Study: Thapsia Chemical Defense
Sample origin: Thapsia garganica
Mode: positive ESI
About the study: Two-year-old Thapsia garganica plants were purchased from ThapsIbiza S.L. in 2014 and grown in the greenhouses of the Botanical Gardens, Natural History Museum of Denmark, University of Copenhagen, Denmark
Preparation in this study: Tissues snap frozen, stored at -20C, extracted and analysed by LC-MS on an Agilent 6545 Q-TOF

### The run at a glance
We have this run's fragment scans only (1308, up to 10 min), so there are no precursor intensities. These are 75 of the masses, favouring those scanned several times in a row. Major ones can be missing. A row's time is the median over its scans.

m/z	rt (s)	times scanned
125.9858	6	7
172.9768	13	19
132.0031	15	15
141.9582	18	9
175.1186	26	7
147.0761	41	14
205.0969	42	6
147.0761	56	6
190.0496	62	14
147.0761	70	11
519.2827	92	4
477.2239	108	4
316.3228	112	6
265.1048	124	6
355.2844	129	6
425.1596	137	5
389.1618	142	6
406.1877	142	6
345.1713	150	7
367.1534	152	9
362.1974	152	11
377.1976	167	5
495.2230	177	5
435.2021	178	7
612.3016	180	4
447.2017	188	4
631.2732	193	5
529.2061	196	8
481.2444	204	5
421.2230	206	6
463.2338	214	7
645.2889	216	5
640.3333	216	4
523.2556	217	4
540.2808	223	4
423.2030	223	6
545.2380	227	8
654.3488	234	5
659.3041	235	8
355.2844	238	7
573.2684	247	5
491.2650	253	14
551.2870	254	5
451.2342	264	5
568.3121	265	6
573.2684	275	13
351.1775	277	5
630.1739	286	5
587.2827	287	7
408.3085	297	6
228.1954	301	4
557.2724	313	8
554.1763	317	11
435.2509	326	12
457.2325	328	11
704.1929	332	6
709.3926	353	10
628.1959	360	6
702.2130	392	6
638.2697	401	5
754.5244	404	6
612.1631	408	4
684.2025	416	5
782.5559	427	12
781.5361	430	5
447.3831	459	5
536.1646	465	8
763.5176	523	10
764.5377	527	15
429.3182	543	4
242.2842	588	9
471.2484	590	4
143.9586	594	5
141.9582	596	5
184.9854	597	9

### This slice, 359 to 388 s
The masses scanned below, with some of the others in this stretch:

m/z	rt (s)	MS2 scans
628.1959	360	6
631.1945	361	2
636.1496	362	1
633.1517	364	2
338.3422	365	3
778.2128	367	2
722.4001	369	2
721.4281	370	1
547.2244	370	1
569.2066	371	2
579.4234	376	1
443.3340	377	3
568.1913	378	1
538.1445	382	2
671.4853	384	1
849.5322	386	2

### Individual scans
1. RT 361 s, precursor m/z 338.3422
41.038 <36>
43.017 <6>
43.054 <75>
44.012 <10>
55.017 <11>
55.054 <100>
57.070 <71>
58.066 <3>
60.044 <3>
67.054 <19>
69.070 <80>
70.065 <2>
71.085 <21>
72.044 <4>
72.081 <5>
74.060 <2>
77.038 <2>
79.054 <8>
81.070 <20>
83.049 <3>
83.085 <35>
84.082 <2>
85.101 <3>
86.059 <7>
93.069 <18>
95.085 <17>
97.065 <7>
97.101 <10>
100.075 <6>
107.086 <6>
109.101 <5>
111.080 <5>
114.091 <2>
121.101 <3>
A weak lead: FA 22:1 amide, C22H43NO, [M+H]+. Estimated probability 0.50.
Peak assignments:
  111.080 = C7H11O+
  109.101 = C8H13+
  107.086 = C8H11+
  100.075 = C5H10NO+
  97.101 = C7H13+
  97.065 = C6H9O+
  95.085 = C7H11+
  93.069 = C7H9+
  86.059 = C4H8NO+
  83.085 = C6H11+
  81.070 = C6H9+
  79.054 = C6H7+
  72.081 = C4H10N+
  71.085 = C5H11+
  69.070 = C5H9+
  67.054 = C5H7+
  57.070 = C4H9+
  55.054 = C4H7+
  55.017 = C3H3O+
  44.012 = CH2NO+
  43.054 = C3H7+
  43.017 = C2H3O+
  41.038 = C3H5+

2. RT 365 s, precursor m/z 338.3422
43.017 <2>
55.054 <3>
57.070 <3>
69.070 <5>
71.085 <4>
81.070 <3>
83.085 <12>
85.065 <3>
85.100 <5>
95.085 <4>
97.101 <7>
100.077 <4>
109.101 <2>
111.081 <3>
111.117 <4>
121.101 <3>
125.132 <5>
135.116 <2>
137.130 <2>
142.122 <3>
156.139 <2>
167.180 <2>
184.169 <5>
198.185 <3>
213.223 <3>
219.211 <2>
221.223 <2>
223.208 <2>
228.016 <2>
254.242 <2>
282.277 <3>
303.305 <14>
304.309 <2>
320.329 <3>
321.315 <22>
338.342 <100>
C22H44NO+; most likely C22H43NO as [M+H]+. No structure assigned. Estimated probability 0.95.
Peak assignments:
  338.342 = precursor
  321.315 = C22H41O+ loss of NH3
  320.329 = C22H42N+ loss of H2O
  198.185 = C12H24NO+
  184.169 = C11H22NO+
  156.139 = C9H18NO+
  142.122 = C8H16NO+
  135.116 = C10H15+
  125.132 = C9H17+
  121.101 = C9H13+
  111.117 = C8H15+
  111.081 = C7H11O+
  109.101 = C8H13+
  97.101 = C7H13+
  95.085 = C7H11+
  85.100 = C6H13+
  85.065 = C5H9O+
  83.085 = C6H11+
  81.070 = C6H9+
  71.085 = C5H11+
  69.070 = C5H9+
  57.070 = C4H9+
  55.054 = C4H7+
  43.017 = C2H3O+

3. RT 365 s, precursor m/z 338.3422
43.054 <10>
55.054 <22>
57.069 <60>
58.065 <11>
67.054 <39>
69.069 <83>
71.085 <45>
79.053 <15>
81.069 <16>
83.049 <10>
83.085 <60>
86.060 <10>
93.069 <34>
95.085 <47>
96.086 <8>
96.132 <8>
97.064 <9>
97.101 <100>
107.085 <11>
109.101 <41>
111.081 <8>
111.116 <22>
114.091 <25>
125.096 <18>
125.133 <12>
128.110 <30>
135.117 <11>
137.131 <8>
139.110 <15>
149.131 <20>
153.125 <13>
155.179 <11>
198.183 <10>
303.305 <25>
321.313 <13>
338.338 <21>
C22H44NO+; most likely C22H43NO as [M+H]+. No structure assigned. Estimated probability 0.91. Class: Fatty Acyls.
Peak assignments:
  338.338 = precursor
  321.313 = C22H41O+ loss of NH3
  155.179 = C11H23+
  135.117 = C10H15+
  125.096 = C8H13O+
  114.091 = C6H12NO+
  111.116 = C8H15+
  109.101 = C8H13+
  107.085 = C8H11+
  97.101 = C7H13+
  97.064 = C6H9O+
  95.085 = C7H11+
  93.069 = C7H9+
  86.060 = C4H8NO+
  83.085 = C6H11+
  83.049 = C5H7O+
  81.069 = C6H9+
  79.053 = C6H7+
  71.085 = C5H11+
  69.069 = C5H9+
  67.054 = C5H7+
  58.065 = C3H8N+
  57.069 = C4H9+
  55.054 = C4H7+
  43.054 = C3H7+

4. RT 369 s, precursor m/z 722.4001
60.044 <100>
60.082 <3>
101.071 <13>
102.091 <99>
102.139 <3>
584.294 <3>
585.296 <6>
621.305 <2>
Low-mass fragments fit 102.091 C5H12NO+, 101.071 C4H9N2O+, 60.044 C2H6NO+. No confident formula. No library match.

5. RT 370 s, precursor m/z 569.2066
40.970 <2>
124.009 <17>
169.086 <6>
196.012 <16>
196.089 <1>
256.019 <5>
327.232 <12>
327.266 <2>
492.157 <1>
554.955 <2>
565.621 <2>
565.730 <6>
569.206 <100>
Ion formula probably C30H34ClN2O7+. A better scan would help confirm this.

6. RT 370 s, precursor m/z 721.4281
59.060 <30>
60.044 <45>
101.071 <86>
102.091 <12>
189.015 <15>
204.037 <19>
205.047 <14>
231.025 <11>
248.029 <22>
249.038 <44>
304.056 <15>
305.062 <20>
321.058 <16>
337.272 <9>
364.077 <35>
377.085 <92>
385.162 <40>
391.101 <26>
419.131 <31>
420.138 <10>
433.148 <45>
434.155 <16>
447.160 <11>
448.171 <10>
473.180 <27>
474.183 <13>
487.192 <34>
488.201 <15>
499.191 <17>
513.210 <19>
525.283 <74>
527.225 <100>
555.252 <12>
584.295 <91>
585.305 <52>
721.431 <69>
Low-mass fragments fit 102.091 C5H12NO+, 101.071 C4H9N2O+, 60.044 C2H6NO+, 59.060 C2H7N2+. No confident formula. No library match.

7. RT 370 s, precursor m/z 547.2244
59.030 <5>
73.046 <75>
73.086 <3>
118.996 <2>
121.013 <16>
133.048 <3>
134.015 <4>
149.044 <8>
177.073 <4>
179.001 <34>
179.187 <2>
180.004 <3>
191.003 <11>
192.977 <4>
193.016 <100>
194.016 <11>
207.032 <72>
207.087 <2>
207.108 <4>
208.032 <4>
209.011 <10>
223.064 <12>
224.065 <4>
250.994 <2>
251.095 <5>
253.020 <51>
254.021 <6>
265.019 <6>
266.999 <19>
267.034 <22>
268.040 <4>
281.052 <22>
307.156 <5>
Reads as siloxane background ion. Estimated probability 0.95.

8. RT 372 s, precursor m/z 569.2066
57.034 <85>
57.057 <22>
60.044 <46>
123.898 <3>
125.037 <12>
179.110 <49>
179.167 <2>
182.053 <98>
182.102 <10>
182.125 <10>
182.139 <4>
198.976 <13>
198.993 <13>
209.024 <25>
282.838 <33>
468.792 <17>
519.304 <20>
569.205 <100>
[M+H]+ of C30H33ClN2O7; best candidate, uncertain: CCC(=O)c1ccc(Cl)cc1-c1cc(=O)n(C(CCOC(C)(C)C)C(=O)Nc2ccc(C(=O)O)cc2)cc1OC. A better scan would help confirm this. Estimated probability 0.53.
Candidates for C30H33ClN2O7 [M+H]+, with the chance of each:
  CCC(=O)c1ccc(Cl)cc1-c1cc(=O)n(C(CCOC(C)(C)C)C(=O)Nc2ccc(C(=O)O)cc2)cc1OC 53%
  something else 47%
Peak assignments:
  569.205 = precursor
  209.024 = C10H8ClNO2+•
  182.102 = C6H16NO5+
  60.044 = C2H6NO+
  57.034 = C3H5O+

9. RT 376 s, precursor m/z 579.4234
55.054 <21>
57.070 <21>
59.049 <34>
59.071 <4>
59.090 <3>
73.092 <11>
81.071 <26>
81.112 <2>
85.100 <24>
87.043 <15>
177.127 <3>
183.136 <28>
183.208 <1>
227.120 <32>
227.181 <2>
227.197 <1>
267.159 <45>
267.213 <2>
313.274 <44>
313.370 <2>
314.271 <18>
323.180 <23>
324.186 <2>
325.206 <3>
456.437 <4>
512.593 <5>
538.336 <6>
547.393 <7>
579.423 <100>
Low-mass fragments fit 87.043 C4H7O2+, 59.049 C3H7O+, 57.070 C4H9+, 55.054 C4H7+. No confident formula. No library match.

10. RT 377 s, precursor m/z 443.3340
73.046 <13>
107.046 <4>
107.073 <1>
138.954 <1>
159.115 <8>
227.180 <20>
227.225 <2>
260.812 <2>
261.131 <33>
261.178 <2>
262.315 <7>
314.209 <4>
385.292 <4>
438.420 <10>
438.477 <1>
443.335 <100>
Ion formula probably C23H48NaO6+. A better scan would help confirm this. Estimated probability 0.86.
Candidates for C23H48O6 [M+Na]+, with the chance of each:
  2-[2-[2-[2-(2-tridecoxyethoxy)ethoxy]ethoxy]ethoxy]ethanol, CCCCCCCCCCCCCOCCOCCOCCOCCOCCO 21%
  CC(C)CCCCCCCCCCOCCOCCOCCOCCOCCO 4%
  CC(C)CC(C)CCCC(C)CCOCCOCCOCCOCCOCCO 3%
  something else 72%
Peak assignments:
  443.335 = precursor
  385.292 = C20H42NaO5+ loss of C3H6O
  261.131 = C10H22NaO6+
  227.180 = C17H23+

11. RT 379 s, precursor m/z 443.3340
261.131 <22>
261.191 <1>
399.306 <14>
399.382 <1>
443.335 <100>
Ion formula probably C23H48NaO6+. Estimated probability 0.88. Class: Organooxygen compounds.
Candidates for C23H48O6 [M+Na]+, with the chance of each:
  2-[2-[2-[2-(2-tridecoxyethoxy)ethoxy]ethoxy]ethoxy]ethanol, CCCCCCCCCCCCCOCCOCCOCCOCCOCCO 26%
  CC(C)CCCCCCCCCCOCCOCCOCCOCCOCCO 5%
  CC(C)CC(C)CCCC(C)CCOCCOCCOCCOCCOCCO 3%
  something else 66%
Peak assignments:
  443.335 = precursor
  399.306 = C21H44NaO5+ loss of C2H4O
  261.131 = C10H22NaO6+

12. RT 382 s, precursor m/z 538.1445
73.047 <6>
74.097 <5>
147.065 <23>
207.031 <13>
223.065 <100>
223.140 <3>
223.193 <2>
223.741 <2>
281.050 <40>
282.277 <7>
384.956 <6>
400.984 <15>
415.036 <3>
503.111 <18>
Reads as siloxane background ion. Estimated probability 0.95.

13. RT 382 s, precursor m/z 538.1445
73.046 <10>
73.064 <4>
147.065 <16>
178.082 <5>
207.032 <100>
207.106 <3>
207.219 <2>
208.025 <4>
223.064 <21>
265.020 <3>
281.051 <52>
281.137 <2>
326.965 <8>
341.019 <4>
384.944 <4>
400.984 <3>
Reads as siloxane background ion. Estimated probability 0.95.

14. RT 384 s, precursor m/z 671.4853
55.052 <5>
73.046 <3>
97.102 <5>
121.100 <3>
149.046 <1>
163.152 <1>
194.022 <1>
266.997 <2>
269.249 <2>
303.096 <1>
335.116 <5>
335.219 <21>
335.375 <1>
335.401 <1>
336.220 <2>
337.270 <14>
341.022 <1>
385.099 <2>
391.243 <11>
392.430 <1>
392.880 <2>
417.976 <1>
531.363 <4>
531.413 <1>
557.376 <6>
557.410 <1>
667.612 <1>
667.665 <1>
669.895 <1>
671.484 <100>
Ion formula probably C39H68NaO7+. A better scan would help confirm this. Estimated probability 0.75.
Candidates for C39H68O7 [M+Na]+, with the chance of each:
  Uvaricin, CCCCCCCCCCC(OC(C)=O)C1CCC(C2CCC(C(O)CCCCCCCCCCCCC3=CC(C)OC3=O)O2)O1 11%
  something else 89%
Peak assignments:
  671.484 = precursor
  531.363 = C30H52NaO6+
  391.243 = C21H36NaO5+
  337.270 = C19H38NaO3+
  335.219 = C18H32NaO4+
  121.100 = C9H13+

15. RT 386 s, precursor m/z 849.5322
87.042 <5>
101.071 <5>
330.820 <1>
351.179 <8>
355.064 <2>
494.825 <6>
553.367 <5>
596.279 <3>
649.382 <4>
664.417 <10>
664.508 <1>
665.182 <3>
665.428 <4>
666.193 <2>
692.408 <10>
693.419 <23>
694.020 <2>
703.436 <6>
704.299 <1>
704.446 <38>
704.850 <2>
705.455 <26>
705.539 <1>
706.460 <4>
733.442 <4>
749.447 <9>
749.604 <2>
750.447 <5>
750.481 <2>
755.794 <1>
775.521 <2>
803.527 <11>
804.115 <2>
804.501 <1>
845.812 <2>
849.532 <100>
Losses from the precursor: CH2O2 to 803.527. Low-mass fragments fit 101.071 C4H9N2O+. No confident formula. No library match.

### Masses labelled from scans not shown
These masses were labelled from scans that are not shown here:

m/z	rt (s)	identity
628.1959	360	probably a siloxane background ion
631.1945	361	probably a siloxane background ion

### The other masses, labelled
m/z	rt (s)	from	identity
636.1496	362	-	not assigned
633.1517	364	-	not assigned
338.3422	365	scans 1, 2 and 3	tentatively FA 22:1 amide, C22H43NO [M+H]+, usually a lab contaminant
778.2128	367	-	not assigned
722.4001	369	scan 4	not assigned
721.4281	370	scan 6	not assigned
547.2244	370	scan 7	probably a siloxane background ion
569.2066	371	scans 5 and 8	tentatively CCC(=O)c1ccc(Cl)cc1-c1cc(=O)n(C(CCOC(C)(C)C)C(=O)Nc2ccc(C(=O)O)cc2)cc1OC, C30H33ClN2O7 [M+H]+
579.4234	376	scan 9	not assigned
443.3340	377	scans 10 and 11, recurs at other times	tentatively C23H48NaO6+ (perhaps background, or a peak's tail)
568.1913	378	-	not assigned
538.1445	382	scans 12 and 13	probably a siloxane background ion
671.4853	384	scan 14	tentatively C39H68NaO7+
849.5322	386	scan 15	not assigned